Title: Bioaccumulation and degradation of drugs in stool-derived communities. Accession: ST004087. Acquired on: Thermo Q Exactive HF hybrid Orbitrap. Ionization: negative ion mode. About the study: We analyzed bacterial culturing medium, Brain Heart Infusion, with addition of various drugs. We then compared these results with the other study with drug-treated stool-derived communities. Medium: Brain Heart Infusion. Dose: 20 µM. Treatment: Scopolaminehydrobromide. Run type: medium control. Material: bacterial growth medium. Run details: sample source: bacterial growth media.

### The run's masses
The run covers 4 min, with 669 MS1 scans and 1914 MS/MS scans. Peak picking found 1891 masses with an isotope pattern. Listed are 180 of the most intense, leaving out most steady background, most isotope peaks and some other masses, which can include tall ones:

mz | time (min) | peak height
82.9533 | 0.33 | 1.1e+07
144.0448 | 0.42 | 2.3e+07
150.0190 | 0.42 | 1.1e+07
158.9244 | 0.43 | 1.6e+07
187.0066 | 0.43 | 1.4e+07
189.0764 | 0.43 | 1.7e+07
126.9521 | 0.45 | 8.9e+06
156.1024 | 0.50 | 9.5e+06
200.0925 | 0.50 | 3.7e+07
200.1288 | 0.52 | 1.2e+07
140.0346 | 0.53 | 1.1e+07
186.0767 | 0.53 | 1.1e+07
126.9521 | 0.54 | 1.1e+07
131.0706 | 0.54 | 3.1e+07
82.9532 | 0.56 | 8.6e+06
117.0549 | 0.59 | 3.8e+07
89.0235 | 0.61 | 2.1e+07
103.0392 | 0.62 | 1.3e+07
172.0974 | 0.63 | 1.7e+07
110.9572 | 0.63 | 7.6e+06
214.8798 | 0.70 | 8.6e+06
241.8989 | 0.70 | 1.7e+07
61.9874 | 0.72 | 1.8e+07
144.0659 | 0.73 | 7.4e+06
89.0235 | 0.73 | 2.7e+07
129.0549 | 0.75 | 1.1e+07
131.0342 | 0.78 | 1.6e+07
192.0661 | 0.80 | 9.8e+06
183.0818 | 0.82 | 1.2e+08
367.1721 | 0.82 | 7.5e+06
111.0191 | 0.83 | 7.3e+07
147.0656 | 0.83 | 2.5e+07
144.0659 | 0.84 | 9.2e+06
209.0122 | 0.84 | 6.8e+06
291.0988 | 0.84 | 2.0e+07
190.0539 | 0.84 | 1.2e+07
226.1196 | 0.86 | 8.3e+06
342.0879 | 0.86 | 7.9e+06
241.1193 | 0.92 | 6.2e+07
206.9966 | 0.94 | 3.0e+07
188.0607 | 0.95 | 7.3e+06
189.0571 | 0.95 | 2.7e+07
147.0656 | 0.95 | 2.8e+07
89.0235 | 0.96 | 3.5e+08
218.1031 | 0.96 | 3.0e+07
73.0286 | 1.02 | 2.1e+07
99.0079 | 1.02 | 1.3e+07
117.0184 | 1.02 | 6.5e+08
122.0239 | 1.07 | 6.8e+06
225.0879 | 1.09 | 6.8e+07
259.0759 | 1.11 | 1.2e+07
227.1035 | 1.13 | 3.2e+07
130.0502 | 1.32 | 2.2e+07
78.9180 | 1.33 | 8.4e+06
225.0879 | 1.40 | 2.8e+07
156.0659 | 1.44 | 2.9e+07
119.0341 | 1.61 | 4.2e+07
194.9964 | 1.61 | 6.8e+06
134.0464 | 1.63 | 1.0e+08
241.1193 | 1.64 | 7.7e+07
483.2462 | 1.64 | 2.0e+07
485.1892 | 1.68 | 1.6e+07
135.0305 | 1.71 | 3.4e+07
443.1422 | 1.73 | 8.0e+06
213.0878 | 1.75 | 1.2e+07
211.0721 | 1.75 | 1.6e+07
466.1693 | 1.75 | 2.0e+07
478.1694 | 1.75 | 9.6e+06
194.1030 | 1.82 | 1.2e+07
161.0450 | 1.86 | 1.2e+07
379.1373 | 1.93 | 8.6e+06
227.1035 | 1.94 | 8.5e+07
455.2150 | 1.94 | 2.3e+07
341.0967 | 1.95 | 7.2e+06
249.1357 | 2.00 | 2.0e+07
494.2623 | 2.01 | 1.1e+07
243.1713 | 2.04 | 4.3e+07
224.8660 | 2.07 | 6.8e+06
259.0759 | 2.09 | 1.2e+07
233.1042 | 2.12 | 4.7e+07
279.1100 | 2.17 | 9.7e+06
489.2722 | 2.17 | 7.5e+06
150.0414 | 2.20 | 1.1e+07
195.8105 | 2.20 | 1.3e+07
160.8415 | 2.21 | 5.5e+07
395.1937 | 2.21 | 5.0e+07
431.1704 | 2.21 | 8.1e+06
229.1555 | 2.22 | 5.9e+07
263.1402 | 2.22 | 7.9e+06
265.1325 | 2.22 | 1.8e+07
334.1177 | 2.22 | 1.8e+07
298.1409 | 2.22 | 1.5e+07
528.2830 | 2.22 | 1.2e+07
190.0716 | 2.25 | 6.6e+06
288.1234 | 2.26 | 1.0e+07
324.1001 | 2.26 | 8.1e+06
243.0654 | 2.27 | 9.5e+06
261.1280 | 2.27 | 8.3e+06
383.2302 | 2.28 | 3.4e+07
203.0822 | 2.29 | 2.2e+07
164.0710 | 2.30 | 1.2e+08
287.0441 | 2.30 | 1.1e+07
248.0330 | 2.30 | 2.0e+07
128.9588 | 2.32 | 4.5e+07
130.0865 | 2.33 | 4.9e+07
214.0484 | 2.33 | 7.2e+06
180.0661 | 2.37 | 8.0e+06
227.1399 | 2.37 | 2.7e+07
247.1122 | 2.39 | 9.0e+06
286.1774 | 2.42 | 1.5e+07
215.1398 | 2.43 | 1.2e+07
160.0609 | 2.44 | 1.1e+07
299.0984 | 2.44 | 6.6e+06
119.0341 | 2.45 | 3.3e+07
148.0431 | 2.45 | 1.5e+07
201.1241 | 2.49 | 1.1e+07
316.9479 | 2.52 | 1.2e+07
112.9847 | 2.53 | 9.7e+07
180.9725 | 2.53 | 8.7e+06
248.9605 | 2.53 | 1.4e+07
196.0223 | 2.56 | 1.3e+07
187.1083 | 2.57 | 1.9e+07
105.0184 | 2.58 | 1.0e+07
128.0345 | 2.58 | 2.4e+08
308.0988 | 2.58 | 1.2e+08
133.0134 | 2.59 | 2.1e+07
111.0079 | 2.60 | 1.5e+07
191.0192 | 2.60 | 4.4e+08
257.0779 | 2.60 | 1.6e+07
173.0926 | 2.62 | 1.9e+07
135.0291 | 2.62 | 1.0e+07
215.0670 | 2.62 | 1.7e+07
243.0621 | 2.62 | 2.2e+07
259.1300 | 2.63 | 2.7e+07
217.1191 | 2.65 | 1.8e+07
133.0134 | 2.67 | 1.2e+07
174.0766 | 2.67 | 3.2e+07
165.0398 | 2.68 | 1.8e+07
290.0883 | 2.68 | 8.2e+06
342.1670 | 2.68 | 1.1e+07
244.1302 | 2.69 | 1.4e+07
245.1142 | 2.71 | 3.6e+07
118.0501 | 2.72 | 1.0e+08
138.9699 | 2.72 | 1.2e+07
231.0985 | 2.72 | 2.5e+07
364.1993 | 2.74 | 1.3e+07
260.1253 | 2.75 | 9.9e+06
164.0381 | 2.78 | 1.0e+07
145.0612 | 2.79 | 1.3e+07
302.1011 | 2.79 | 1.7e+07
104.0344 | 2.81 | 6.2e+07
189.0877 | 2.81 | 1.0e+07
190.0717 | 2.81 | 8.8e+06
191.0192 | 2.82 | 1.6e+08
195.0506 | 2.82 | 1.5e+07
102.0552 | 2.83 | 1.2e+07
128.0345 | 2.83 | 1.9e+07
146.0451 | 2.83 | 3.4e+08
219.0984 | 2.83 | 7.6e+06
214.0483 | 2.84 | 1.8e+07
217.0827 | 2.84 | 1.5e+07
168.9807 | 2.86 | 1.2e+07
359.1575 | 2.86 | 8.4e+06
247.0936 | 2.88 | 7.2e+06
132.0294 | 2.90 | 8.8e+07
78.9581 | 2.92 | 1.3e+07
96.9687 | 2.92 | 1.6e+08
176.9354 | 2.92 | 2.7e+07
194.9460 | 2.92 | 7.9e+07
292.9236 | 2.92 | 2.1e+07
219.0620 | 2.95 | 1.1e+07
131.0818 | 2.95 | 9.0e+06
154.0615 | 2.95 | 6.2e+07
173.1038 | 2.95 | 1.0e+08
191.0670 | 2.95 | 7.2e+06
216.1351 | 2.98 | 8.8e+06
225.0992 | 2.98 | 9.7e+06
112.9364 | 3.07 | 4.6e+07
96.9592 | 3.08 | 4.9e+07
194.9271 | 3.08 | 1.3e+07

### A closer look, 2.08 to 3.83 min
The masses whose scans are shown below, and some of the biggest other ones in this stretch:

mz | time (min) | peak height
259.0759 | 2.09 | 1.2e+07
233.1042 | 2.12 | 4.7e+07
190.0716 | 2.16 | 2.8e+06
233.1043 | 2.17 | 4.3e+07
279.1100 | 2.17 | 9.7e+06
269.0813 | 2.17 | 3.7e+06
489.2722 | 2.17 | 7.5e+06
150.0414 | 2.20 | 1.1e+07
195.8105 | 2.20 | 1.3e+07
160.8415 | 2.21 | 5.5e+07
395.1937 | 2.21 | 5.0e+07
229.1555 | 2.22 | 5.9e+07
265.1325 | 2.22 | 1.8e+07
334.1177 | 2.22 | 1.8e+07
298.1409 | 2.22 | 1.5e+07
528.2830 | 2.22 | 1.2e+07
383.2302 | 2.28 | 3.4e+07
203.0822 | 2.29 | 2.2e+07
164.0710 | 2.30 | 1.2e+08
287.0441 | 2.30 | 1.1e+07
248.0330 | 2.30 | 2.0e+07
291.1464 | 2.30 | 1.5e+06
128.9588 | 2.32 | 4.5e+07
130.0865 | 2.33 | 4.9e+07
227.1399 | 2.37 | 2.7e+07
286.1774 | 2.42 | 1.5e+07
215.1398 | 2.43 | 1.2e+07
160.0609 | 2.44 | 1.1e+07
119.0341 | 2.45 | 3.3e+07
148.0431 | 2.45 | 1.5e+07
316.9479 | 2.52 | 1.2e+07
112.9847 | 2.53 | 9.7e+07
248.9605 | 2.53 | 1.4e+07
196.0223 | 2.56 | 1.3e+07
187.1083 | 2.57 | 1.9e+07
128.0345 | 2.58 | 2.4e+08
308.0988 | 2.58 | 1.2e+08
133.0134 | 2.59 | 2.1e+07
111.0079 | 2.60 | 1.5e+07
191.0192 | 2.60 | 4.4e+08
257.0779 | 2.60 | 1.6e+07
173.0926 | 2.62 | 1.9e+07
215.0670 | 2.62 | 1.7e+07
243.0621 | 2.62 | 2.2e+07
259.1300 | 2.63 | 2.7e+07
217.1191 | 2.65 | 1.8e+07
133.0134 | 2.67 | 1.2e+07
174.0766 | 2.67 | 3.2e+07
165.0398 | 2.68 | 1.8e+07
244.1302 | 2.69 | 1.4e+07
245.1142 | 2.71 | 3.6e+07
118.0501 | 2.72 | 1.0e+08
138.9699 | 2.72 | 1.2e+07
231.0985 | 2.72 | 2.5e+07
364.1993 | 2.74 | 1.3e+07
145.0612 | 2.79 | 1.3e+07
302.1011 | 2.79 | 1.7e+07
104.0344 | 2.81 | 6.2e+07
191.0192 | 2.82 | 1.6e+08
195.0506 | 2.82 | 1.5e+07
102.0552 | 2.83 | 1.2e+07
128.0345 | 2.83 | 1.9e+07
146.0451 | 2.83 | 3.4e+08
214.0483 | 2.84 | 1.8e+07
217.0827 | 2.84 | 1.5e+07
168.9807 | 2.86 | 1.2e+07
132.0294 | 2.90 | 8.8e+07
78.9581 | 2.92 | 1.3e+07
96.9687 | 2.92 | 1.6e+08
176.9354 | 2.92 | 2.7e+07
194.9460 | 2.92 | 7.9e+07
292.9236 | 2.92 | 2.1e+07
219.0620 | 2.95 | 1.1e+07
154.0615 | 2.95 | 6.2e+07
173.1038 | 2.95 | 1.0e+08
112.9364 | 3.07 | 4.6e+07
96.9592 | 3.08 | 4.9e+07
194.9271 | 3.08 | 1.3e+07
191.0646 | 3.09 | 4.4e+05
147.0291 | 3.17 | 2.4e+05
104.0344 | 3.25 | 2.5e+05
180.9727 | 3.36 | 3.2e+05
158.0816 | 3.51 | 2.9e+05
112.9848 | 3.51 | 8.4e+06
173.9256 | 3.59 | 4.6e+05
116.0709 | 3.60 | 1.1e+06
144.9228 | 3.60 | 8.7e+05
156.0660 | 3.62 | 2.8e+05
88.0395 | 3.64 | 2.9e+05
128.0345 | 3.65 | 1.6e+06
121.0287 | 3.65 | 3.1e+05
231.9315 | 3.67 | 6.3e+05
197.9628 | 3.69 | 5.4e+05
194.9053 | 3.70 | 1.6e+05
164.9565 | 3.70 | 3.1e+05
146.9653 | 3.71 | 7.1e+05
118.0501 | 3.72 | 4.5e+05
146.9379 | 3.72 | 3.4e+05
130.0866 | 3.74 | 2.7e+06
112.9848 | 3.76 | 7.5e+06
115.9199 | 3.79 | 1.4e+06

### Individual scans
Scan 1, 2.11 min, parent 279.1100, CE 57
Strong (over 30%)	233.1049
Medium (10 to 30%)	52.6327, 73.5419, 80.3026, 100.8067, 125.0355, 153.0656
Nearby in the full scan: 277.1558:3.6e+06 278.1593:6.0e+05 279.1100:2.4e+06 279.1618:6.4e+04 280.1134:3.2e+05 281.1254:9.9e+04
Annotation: Ion formula C12H15N4O4-; adduct and structure open. A better scan would help confirm this.

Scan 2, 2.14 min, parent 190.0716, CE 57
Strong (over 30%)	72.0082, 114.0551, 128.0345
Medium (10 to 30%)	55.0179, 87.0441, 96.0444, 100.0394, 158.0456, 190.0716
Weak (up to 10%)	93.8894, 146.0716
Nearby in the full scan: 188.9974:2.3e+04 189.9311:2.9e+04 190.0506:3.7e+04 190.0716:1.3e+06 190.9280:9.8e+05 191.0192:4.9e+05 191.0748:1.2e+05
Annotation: Ion formula C7H12NO5-; adduct and structure open. Class: Carboxylic acids and derivatives.
Fragment ions:
  190.0716 = C7H12NO5- (precursor)
  158.0456 = C6H8NO4-
  128.0345 = C5H6NO3-
  114.0551 = C5H8NO2-
  100.0394 = C4H6NO2-
  96.0444 = C5H6NO-
  87.0441 = C4H7O2-
  72.0082 = C2H2NO2-
  55.0179 = C3H3O-

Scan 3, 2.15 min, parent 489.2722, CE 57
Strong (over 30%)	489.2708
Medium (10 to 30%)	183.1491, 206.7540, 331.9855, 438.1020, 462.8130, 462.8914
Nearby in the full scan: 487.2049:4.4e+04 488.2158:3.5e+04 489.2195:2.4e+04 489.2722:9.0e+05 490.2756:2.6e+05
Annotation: Ion formula probably C25H37N4O6-. A better scan would help confirm this.

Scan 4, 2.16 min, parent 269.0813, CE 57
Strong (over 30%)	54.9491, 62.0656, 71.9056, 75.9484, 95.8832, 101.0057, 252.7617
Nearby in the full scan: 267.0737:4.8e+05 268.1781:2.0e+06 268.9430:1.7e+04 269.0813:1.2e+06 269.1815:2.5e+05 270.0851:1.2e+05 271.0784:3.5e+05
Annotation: Comes out with scan 1, and together they fit one molecule, C11H14N4O2, as [M+HCOO]- there and [M+Cl]- here. That would make the ion C11H14ClN4O2-.

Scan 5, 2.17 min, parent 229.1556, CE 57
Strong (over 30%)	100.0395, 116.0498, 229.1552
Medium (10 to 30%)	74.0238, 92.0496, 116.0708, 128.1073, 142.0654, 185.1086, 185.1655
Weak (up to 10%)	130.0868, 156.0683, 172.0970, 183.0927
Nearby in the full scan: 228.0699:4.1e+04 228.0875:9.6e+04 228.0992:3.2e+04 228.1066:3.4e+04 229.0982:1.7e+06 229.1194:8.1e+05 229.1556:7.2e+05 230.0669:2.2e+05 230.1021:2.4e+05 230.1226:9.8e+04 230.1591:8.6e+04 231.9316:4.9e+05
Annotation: C11H21N2O3-; most likely C11H22N2O3 as [M-H]-. No structure assigned.
Fragment ions:
  229.1552 = C11H21N2O3- (precursor)
  185.1655 = C10H21N2O-
  172.0970 = C8H14NO3-
  130.0868 = C6H12NO2-
  128.1073 = C7H14NO-
  116.0708 = C5H10NO2-
  116.0498 = C8H6N-
  100.0395 = C4H6NO2-
  92.0496 = C6H6N-
  74.0238 = C2H4NO2-
Structure candidates for C11H22N2O3 [M-H]-, most likely first:
  Valylleucine, CC(C)CC(NC(=O)C(N)C(C)C)C(=O)O, p=0.10
  ValylIsoleucine, CCC(C)C(NC(=O)C(N)C(C)C)C(=O)O, p=0.06
  2-(3-aminopentanoylamino)-4-methylpentanoic acid, CCC(N)CC(=O)NC(CC(C)C)C(=O)O, p=0.03
  not listed, p=0.81

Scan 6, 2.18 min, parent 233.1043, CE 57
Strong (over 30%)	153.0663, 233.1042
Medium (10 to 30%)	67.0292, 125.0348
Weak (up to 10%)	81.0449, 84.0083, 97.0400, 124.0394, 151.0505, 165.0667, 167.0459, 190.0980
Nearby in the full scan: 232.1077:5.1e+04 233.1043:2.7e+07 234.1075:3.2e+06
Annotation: Elutes with scan 1, and together they fit one molecule, C11H14N4O2, as [M+HCOO]- there and [M-H]- here. [M-H]- of C11H14N4O2. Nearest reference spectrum Cyclo(his-pro), O=C1NC(Cc2cnc[nH]2)C(=O)N2CCCC12; the fit is partial, so an isomer is as likely. (Carboxylic acids and derivatives).
Fragment ions:
  233.1042 = C11H13N4O2- (precursor)
  190.0980 = C10H12N3O-
  165.0667 = C8H9N2O2-
  153.0663 = C7H9N2O2-
  151.0505 = C7H7N2O2-
  125.0348 = C5H5N2O2-
  124.0394 = C6H6NO2-
  97.0400 = C4H5N2O-
  84.0083 = C3H2NO2-
  81.0449 = C4H5N2-
  67.0292 = C3H3N2-

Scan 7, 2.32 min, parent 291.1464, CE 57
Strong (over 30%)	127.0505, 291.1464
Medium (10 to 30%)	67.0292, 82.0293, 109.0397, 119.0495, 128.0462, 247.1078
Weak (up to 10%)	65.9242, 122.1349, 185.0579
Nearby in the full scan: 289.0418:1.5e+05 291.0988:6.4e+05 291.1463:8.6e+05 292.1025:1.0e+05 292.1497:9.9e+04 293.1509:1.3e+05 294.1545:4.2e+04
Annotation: Ranked ion formulas (unconfirmed): C14H19N4O3- 0.88. If right, neutral C14H20N4O3, [M-H]-. Assuming C14H19N4O3-: fragments: 247.1078 C13H15N2O3-, 128.0462 C4H6N3O2-, 127.0505 C5H7N2O2-, 119.0495 C8H7O-, 109.0397 C5H5N2O-, 82.0293 C4H4NO-, 67.0292 C3H3N2-.

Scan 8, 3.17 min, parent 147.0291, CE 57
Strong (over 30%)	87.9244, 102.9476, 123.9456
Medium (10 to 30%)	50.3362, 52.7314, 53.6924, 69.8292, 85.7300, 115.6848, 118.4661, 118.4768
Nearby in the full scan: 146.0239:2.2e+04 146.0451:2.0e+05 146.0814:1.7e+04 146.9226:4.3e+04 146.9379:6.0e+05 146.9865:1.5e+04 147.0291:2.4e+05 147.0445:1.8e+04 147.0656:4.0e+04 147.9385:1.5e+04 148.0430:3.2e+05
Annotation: Ion formula C5H7O5-; adduct and structure open. A better scan would help confirm this. Much of the strong signal is not assigned to this ion. The spectrum may be mixed.

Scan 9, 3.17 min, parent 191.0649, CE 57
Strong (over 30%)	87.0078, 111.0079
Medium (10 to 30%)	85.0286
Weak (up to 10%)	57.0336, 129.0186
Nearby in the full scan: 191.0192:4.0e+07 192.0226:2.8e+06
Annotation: Ion formula probably C6H11N2O5-. The spectrum may be mixed.
Fragment ions:
  129.0186 = C5H5O4-
  111.0079 = C5H3O3-
  87.0078 = C3H3O3-
  85.0286 = C4H5O2-
  57.0336 = C3H5O-

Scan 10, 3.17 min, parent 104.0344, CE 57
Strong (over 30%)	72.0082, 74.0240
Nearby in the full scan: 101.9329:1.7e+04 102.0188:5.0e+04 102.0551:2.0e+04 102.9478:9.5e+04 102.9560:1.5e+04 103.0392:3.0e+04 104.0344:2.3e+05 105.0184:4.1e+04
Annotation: Likely SERINE, NC(CO)C(=O)O (C3H7NO3, [M-H]-). Class: Carboxylic acids and derivatives. A better scan would help confirm this.
Fragment ions:
  74.0240 = C2H4NO2- glycinate
  72.0082 = C2H2NO2-
Structure candidates for C3H7NO3 [M-H]-, most likely first:
  SERINE, NC(CO)C(=O)O, p=0.86
  not listed, p=0.14

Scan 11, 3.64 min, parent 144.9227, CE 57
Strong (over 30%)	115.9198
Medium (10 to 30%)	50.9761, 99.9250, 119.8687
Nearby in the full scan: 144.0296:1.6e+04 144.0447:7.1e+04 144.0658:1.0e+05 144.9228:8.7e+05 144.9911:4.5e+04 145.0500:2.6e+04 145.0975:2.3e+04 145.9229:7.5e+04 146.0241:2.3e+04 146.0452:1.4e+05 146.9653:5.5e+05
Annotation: Likely inorganic or metal-containing ion.

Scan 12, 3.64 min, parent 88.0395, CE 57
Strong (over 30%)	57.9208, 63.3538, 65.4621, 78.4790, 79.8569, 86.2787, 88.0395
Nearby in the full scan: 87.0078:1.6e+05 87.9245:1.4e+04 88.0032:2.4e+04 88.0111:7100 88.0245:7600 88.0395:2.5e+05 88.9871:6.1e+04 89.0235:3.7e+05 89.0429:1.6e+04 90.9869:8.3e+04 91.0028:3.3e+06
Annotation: Ion formula probably C3H6NO2-. Possibly formed in the source. Much of the strong signal is not assigned to this ion.

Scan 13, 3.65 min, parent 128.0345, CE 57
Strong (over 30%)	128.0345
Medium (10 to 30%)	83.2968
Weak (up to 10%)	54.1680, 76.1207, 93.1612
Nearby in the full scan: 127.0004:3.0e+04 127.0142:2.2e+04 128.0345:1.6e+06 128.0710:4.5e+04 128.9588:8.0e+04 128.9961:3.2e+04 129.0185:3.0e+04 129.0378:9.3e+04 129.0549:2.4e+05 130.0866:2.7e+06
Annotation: Ion formula C5H6NO3-; adduct and structure open. A better scan would help confirm this.

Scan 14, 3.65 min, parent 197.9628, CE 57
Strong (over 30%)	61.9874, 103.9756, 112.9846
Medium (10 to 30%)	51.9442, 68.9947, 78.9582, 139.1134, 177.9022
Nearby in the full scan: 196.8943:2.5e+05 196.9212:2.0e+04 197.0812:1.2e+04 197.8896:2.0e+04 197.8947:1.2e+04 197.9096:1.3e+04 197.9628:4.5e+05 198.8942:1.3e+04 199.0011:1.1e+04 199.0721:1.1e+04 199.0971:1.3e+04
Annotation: Reads as salt cluster ion (C2NO5F3Na-).

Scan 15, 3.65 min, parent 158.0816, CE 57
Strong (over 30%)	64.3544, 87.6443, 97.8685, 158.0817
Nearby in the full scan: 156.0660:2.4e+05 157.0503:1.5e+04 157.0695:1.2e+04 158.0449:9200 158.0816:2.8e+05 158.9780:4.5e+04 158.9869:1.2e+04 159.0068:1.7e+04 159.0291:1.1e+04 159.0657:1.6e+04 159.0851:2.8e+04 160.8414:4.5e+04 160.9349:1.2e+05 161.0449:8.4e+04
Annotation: Ion formula probably C7H12NO3-. A better scan would help confirm this. Much of the strong signal is not assigned to this ion.

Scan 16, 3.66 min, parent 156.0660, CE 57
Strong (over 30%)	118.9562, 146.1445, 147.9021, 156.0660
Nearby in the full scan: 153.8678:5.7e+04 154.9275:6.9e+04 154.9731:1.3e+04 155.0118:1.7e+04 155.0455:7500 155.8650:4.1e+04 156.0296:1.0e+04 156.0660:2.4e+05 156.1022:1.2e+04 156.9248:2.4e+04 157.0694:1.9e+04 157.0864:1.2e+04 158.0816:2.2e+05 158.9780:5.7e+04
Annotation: Ion formula probably C7H10NO3-.

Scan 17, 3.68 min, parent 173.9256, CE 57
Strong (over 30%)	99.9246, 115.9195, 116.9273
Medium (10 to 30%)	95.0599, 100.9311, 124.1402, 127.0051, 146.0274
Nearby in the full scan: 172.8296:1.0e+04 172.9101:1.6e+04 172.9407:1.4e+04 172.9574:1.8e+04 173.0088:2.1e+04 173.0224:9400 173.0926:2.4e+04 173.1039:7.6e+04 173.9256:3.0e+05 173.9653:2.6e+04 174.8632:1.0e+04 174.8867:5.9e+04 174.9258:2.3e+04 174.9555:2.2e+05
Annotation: Likely metal adduct ion.

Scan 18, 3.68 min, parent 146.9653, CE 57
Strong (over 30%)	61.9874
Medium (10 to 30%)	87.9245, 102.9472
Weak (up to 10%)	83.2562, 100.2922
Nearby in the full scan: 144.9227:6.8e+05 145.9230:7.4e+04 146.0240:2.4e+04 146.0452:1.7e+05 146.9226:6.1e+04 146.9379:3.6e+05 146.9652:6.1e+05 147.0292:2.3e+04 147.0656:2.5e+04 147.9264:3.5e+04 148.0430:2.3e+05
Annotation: Likely inorganic or metal-containing ion. A better scan would help confirm this.

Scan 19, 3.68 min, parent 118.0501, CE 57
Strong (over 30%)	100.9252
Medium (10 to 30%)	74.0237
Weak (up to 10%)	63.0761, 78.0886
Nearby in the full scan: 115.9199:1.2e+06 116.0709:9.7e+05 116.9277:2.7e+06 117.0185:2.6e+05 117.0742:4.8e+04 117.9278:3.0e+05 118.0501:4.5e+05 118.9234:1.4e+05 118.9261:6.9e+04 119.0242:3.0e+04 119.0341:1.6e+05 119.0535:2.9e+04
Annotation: Ion formula probably C4H8NO3-.

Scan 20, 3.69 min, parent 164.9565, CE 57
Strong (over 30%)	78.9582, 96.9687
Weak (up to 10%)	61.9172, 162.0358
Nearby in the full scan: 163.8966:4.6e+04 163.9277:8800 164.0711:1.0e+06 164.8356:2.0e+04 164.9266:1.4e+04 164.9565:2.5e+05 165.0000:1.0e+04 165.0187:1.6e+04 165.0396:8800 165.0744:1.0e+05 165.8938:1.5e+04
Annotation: Ion formula probably C2H3ClNaO5-. This ion alone may not settle the call.
Fragment ions:
  96.9687 = CH2ClO3-
  78.9582 = CClO2-

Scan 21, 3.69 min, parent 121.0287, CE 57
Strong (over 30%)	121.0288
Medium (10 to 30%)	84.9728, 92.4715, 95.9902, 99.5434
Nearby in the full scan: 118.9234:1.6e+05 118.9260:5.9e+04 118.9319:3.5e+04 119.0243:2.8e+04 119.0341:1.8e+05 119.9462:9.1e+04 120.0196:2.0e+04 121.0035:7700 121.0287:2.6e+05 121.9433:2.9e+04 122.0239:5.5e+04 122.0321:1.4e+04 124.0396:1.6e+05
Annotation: Ion formula probably C7H5O2-. Possibly formed in the source.

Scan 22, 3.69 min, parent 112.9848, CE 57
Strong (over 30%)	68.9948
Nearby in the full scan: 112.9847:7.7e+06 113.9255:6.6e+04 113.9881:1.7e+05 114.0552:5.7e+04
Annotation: Likely Trifluoroacetic acid, O=C(O)C(F)(F)F (C2HF3O2, [M-H]-). Class: Carboxylic acids and derivatives. A better scan would help confirm this.
Fragment ions:
  68.9948 = CF3-
Structure candidates for C2HF3O2 [M-H]-, most likely first:
  Trifluoroacetic acid, O=C(O)C(F)(F)F, p=0.77
  not listed, p=0.23

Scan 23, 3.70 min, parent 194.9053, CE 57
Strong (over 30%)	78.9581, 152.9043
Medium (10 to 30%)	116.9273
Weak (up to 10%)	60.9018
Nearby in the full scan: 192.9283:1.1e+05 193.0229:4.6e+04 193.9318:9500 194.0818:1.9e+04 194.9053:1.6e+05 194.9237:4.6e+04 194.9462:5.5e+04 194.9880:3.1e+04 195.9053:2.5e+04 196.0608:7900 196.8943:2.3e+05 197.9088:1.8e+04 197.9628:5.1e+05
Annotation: Likely inorganic or metal-containing ion. A better scan would help confirm this.

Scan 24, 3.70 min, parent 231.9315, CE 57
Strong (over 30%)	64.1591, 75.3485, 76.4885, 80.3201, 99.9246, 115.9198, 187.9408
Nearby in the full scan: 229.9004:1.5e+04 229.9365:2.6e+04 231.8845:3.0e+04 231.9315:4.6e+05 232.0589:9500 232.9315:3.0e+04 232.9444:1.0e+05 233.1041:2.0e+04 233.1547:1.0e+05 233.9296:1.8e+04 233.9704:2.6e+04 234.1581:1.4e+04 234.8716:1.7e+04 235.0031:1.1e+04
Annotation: Likely inorganic or metal-containing ion. A better scan would help confirm this.

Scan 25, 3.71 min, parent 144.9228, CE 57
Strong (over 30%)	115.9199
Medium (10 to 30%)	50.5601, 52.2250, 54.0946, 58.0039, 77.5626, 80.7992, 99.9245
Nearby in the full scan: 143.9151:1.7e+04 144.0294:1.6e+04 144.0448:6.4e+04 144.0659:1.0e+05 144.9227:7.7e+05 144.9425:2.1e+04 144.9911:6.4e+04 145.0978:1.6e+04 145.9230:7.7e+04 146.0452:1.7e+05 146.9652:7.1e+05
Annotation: Reads as iron adduct ion (FeC2HO4-). A better scan would help confirm this.

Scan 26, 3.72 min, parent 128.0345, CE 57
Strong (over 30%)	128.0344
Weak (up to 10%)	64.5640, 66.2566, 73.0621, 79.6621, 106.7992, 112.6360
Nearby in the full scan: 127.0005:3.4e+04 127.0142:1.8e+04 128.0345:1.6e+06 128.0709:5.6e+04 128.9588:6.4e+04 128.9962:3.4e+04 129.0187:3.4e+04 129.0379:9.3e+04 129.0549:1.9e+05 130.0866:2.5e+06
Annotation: Ion formula probably C5H6NO3-. A better scan would help confirm this.

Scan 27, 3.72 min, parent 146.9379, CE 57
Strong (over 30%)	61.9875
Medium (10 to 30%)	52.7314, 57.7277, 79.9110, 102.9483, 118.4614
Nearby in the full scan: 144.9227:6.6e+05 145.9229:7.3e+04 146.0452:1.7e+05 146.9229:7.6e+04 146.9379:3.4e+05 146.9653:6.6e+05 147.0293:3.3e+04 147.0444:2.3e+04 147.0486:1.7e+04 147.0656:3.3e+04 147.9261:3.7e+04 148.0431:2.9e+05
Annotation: Likely inorganic or metal-containing ion. A better scan would help confirm this. The spectrum may be mixed.

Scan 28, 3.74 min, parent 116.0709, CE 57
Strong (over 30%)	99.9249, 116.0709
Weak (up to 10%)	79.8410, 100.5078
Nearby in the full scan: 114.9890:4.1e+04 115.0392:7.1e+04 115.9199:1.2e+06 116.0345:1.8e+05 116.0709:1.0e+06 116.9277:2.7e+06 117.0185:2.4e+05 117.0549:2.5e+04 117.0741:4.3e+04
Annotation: Ion formula C5H10NO2-; adduct and structure open. A better scan would help confirm this. The spectrum may be mixed.

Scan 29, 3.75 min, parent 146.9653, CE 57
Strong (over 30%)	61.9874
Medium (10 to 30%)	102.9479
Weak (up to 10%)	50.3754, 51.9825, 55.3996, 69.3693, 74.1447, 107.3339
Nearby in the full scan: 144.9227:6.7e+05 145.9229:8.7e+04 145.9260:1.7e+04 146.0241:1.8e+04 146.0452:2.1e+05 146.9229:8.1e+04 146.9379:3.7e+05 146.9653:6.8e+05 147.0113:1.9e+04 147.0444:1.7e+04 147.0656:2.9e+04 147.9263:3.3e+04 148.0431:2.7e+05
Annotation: Likely inorganic or metal-containing ion. A better scan would help confirm this.

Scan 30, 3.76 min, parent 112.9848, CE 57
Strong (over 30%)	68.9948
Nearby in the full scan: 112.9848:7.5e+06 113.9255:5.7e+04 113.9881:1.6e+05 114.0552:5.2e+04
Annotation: Likely Trifluoroacetic acid, O=C(O)C(F)(F)F (C2HF3O2, [M-H]-). Class: Carboxylic acids and derivatives. A better scan would help confirm this.
Fragment ions:
  68.9948 = CF3-
Structure candidates for C2HF3O2 [M-H]-, most likely first:
  Trifluoroacetic acid, O=C(O)C(F)(F)F, p=0.77
  not listed, p=0.23

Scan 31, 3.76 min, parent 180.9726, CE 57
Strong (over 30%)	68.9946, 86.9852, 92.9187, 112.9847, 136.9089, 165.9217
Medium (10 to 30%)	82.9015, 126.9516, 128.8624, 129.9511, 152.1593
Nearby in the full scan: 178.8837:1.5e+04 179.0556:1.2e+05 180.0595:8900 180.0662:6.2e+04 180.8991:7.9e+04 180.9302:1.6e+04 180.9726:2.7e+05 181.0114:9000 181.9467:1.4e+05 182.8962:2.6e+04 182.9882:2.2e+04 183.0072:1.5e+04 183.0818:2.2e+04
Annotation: Likely inorganic or metal-containing ion.

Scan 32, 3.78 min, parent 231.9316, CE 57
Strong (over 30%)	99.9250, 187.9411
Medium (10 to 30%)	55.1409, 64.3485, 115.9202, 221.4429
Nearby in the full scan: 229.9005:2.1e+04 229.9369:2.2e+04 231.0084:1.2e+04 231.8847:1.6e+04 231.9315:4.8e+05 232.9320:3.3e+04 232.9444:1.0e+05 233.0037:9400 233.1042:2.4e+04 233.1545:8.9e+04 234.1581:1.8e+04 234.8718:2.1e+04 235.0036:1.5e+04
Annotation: Likely inorganic or metal-containing ion. A better scan would help confirm this.

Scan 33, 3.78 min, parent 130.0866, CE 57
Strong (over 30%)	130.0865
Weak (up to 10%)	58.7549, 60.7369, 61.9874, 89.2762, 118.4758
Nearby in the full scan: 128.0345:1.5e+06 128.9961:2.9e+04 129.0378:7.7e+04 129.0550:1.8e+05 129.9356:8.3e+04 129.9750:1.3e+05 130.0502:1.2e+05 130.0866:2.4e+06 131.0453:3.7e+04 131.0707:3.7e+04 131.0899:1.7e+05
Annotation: Ion formula probably C6H12NO2-. A better scan would help confirm this.

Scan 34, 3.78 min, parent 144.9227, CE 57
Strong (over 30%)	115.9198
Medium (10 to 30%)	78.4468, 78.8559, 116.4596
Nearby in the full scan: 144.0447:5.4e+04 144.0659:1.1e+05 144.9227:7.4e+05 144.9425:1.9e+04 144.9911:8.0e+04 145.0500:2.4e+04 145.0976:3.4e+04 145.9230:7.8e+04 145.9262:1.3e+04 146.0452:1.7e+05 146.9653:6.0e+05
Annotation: Reads as iron adduct ion (FeC2HO4-). A better scan would help confirm this.

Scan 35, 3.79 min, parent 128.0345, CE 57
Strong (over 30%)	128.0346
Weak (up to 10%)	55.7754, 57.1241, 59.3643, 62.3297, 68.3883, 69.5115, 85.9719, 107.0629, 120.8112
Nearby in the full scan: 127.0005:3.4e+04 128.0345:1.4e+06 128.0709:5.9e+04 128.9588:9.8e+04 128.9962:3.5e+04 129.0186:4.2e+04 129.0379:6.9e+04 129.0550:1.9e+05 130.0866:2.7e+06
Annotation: Ion formula probably C5H6NO3-. A better scan would help confirm this.

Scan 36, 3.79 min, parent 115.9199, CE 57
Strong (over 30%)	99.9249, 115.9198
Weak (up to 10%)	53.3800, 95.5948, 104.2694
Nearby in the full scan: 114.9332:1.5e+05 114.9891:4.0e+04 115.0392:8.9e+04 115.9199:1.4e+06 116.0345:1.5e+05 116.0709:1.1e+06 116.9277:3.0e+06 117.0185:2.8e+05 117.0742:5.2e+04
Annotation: Likely inorganic or metal-containing ion. A better scan would help confirm this. The spectrum may be mixed.

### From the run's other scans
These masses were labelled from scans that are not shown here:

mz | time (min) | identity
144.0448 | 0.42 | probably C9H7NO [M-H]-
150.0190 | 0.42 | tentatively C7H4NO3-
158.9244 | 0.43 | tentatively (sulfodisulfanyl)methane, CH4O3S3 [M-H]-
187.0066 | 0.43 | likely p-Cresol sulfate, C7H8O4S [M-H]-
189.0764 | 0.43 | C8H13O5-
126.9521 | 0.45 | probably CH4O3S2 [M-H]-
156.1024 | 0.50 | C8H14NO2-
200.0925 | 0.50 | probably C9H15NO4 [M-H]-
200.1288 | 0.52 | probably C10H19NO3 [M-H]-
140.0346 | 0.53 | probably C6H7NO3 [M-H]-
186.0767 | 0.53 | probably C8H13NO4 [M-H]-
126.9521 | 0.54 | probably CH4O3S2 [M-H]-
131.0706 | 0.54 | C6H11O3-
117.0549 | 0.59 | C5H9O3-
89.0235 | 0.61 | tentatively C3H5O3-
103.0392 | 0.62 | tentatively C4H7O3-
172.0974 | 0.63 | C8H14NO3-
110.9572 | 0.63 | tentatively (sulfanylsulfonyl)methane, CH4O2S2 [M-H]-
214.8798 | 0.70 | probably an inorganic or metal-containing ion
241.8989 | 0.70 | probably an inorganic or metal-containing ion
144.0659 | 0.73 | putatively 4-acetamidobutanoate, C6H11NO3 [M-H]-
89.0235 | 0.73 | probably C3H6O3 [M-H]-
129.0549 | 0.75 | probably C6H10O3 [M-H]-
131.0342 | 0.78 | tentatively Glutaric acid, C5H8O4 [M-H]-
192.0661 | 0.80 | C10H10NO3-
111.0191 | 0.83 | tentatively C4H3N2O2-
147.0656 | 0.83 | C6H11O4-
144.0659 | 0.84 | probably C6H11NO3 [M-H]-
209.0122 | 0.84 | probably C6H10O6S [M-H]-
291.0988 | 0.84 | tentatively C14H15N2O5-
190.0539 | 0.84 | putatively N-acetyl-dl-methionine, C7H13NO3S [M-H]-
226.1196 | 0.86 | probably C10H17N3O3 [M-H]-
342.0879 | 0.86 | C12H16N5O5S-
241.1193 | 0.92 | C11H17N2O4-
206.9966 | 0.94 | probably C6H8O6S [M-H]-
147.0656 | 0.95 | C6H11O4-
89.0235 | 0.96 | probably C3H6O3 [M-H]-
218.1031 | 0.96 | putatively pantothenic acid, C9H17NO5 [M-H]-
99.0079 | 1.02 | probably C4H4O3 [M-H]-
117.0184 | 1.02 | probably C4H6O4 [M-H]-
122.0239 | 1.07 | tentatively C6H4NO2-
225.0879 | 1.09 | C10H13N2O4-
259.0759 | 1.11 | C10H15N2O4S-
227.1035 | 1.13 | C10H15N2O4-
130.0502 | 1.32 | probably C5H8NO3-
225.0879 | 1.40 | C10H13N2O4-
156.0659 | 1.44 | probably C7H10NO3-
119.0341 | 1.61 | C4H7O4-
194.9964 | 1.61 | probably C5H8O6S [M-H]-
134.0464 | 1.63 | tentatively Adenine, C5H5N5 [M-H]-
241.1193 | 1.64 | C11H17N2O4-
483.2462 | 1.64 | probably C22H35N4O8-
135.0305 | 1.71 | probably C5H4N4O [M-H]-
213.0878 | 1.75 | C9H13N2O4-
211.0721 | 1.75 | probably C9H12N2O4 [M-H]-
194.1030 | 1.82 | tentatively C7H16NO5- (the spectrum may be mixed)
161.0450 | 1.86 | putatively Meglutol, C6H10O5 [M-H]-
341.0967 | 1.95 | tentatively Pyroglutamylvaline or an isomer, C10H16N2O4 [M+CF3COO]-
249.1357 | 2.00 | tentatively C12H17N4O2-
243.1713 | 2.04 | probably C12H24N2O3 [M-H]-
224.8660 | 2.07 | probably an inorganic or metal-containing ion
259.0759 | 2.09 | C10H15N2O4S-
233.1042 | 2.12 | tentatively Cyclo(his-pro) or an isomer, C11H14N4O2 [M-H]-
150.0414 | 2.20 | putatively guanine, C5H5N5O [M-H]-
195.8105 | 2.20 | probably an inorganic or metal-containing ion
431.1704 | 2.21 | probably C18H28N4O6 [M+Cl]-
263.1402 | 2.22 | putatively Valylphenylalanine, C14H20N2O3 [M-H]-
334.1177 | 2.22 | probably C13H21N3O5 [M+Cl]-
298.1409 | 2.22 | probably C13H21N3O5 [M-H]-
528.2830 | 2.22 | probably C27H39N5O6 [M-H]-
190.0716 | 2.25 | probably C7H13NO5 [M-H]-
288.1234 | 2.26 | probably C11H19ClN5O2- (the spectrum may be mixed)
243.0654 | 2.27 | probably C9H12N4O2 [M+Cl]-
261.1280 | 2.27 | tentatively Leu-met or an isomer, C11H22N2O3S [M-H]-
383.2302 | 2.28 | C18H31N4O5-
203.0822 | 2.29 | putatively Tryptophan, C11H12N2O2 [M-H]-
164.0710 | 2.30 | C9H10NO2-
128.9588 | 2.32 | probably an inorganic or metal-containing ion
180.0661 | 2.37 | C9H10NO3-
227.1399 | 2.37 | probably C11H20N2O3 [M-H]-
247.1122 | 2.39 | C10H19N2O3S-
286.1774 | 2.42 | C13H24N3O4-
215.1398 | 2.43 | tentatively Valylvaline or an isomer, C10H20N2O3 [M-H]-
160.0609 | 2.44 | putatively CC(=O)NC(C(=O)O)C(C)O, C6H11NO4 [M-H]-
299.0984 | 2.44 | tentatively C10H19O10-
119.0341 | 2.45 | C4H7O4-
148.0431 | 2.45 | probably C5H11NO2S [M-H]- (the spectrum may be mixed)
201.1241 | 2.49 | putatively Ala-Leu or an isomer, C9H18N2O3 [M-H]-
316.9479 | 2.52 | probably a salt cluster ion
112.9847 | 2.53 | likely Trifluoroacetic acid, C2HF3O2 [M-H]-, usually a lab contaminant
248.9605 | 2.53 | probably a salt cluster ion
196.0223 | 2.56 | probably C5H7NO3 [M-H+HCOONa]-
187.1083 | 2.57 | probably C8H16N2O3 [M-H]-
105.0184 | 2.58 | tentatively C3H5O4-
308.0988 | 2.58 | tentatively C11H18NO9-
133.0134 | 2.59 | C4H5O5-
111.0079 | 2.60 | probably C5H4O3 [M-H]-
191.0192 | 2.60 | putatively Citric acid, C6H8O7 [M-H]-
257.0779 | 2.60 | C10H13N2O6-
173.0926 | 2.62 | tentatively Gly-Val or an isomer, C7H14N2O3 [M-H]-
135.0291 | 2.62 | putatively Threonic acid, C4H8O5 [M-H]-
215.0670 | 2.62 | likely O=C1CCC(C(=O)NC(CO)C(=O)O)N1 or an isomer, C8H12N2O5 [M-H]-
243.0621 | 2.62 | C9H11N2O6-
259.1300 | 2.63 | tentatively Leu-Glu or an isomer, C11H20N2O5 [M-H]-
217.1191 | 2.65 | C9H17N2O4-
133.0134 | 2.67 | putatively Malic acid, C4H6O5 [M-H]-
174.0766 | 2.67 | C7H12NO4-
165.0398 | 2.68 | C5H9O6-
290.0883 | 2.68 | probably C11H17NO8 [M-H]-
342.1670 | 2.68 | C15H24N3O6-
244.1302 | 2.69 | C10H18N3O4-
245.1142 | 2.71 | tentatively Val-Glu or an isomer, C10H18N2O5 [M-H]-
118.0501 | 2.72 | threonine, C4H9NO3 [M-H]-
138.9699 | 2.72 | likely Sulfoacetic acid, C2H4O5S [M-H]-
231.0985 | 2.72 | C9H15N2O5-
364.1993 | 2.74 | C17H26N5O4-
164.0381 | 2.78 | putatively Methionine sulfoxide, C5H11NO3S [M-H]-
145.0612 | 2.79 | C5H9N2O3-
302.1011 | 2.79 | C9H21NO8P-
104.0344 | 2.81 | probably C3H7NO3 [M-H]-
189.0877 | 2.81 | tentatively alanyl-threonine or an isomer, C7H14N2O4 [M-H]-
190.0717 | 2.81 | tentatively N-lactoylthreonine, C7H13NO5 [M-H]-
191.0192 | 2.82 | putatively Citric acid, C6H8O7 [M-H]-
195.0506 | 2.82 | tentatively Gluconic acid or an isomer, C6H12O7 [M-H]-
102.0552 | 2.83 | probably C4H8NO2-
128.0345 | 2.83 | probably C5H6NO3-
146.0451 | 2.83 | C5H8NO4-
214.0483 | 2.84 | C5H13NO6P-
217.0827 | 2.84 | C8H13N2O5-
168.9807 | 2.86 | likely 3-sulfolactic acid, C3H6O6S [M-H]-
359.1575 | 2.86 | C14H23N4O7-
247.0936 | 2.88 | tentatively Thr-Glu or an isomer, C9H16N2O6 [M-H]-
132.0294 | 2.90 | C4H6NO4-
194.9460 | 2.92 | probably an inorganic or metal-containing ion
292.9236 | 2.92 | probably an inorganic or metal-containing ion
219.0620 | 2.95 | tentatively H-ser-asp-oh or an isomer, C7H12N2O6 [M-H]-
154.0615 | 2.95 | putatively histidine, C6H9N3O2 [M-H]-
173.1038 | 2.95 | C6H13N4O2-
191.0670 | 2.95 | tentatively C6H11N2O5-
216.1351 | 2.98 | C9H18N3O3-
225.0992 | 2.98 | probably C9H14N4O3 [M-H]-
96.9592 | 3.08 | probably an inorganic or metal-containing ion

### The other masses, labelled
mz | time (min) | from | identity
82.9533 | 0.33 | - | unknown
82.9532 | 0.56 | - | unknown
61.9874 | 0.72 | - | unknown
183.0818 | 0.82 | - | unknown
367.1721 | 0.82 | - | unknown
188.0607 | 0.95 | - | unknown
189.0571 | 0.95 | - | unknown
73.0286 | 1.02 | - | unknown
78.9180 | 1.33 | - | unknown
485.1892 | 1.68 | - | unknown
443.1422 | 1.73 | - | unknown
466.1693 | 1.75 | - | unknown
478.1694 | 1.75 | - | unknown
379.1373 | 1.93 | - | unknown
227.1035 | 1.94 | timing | probably [M-H]- of the molecule that gives 341.0967 (tentatively Pyroglutamylvaline or an isomer)
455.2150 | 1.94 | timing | probably [2M-H]- of the molecule that gives 341.0967 (tentatively Pyroglutamylvaline or an isomer)
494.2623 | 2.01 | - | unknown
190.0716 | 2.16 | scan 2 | C7H12NO5-
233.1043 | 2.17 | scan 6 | tentatively Cyclo(his-pro) or an isomer, C11H14N4O2 [M-H]-
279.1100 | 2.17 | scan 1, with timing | probably [M+HCOO]- of the molecule that gives 233.1043 (tentatively Cyclo(his-pro) or an isomer)
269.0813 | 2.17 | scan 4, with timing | probably [M+Cl]- of the molecule that gives 233.1043 (tentatively Cyclo(his-pro) or an isomer)
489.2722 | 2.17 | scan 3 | tentatively C25H37N4O6-
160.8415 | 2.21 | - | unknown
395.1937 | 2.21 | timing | probably [M-H]- of the molecule that gives 431.1704 (C18H28N4O6)
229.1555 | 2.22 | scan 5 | probably C11H22N2O3 [M-H]-
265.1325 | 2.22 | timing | probably [M+Cl]- of the molecule that gives 229.1555 (C11H22N2O3)
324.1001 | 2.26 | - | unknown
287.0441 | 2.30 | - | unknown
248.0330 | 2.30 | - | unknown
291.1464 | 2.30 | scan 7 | unknown
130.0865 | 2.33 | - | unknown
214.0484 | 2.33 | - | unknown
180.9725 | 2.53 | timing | probably [M-H+HCOONa]- of the molecule that gives 112.9847 (likely Trifluoroacetic acid), usually a lab contaminant
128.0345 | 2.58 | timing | probably [M-H]- of the molecule that gives 196.0223 (C5H7NO3)
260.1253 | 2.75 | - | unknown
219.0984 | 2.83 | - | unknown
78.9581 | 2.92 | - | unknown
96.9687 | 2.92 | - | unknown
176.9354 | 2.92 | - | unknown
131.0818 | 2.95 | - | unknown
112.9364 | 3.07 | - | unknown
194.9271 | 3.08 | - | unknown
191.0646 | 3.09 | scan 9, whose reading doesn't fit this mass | unknown
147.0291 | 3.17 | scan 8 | probably C5H7O5- (the spectrum may be mixed)
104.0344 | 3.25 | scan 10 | likely SERINE, C3H7NO3 [M-H]-
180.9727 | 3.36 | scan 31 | probably an inorganic or metal-containing ion
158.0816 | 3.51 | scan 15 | tentatively C7H12NO3- (the spectrum may be mixed)
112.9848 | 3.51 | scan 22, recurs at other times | likely Trifluoroacetic acid, C2HF3O2 [M-H]-, usually a lab contaminant (perhaps background, or a peak's tail)
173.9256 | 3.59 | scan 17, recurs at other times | probably a metal adduct ion (perhaps background, or a peak's tail)
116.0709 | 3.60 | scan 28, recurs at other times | probably C5H10NO2- (the spectrum may be mixed) (perhaps background, or a peak's tail)
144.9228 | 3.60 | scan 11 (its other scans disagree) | probably an inorganic or metal-containing ion
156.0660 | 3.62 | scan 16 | tentatively C7H10NO3-
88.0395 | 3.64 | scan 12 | tentatively C3H6NO2- (the spectrum may be mixed)
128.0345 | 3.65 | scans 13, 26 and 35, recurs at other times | probably C5H6NO3- (perhaps background, or a peak's tail)
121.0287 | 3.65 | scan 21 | tentatively C7H5O2-
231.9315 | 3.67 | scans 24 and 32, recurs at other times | probably an inorganic or metal-containing ion (perhaps background, or a peak's tail)
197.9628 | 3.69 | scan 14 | probably a salt cluster ion
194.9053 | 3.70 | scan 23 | probably an inorganic or metal-containing ion
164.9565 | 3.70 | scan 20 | tentatively C2H3ClNaO5-
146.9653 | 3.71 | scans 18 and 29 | probably an inorganic or metal-containing ion
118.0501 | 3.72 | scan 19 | tentatively C4H8NO3-
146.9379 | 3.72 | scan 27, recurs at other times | probably an inorganic or metal-containing ion (perhaps background, or a peak's tail)
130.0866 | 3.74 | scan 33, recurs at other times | tentatively C6H12NO2- (perhaps background, or a peak's tail)
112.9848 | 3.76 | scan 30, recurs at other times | likely Trifluoroacetic acid, C2HF3O2 [M-H]-, usually a lab contaminant (perhaps background, or a peak's tail)
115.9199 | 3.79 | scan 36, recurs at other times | probably an inorganic or metal-containing ion (perhaps background, or a peak's tail)

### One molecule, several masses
- At 1.95 min, 3 masses probably come from one molecule, tentatively Pyroglutamylvaline or an isomer (C10H16N2O4): 341.0967 [M+CF3COO]-, 227.1035 [M-H]- and 455.2150 [2M-H]-.
- At 2.17 min, 3 masses probably come from one molecule, tentatively Cyclo(his-pro) or an isomer (C11H14N4O2): 233.1043 [M-H]-, 279.1100 [M+HCOO]- and 269.0813 [M+Cl]-.
- At 2.21 min, 2 masses probably come from one molecule, C18H28N4O6: 431.1704 [M+Cl]- and 395.1937 [M-H]-.
- At 2.22 min, 2 masses probably come from one molecule, C11H22N2O3: 229.1555 [M-H]- and 265.1325 [M+Cl]-.
- At 2.53 min, 2 masses probably come from one molecule, likely Trifluoroacetic acid (C2HF3O2), usually a lab contaminant: 112.9847 [M-H]- and 180.9725 [M-H+HCOONa]-.
- At 2.56 min, 2 masses probably come from one molecule, C5H7NO3: 196.0223 [M-H+HCOONa]- and 128.0345 [M-H]-.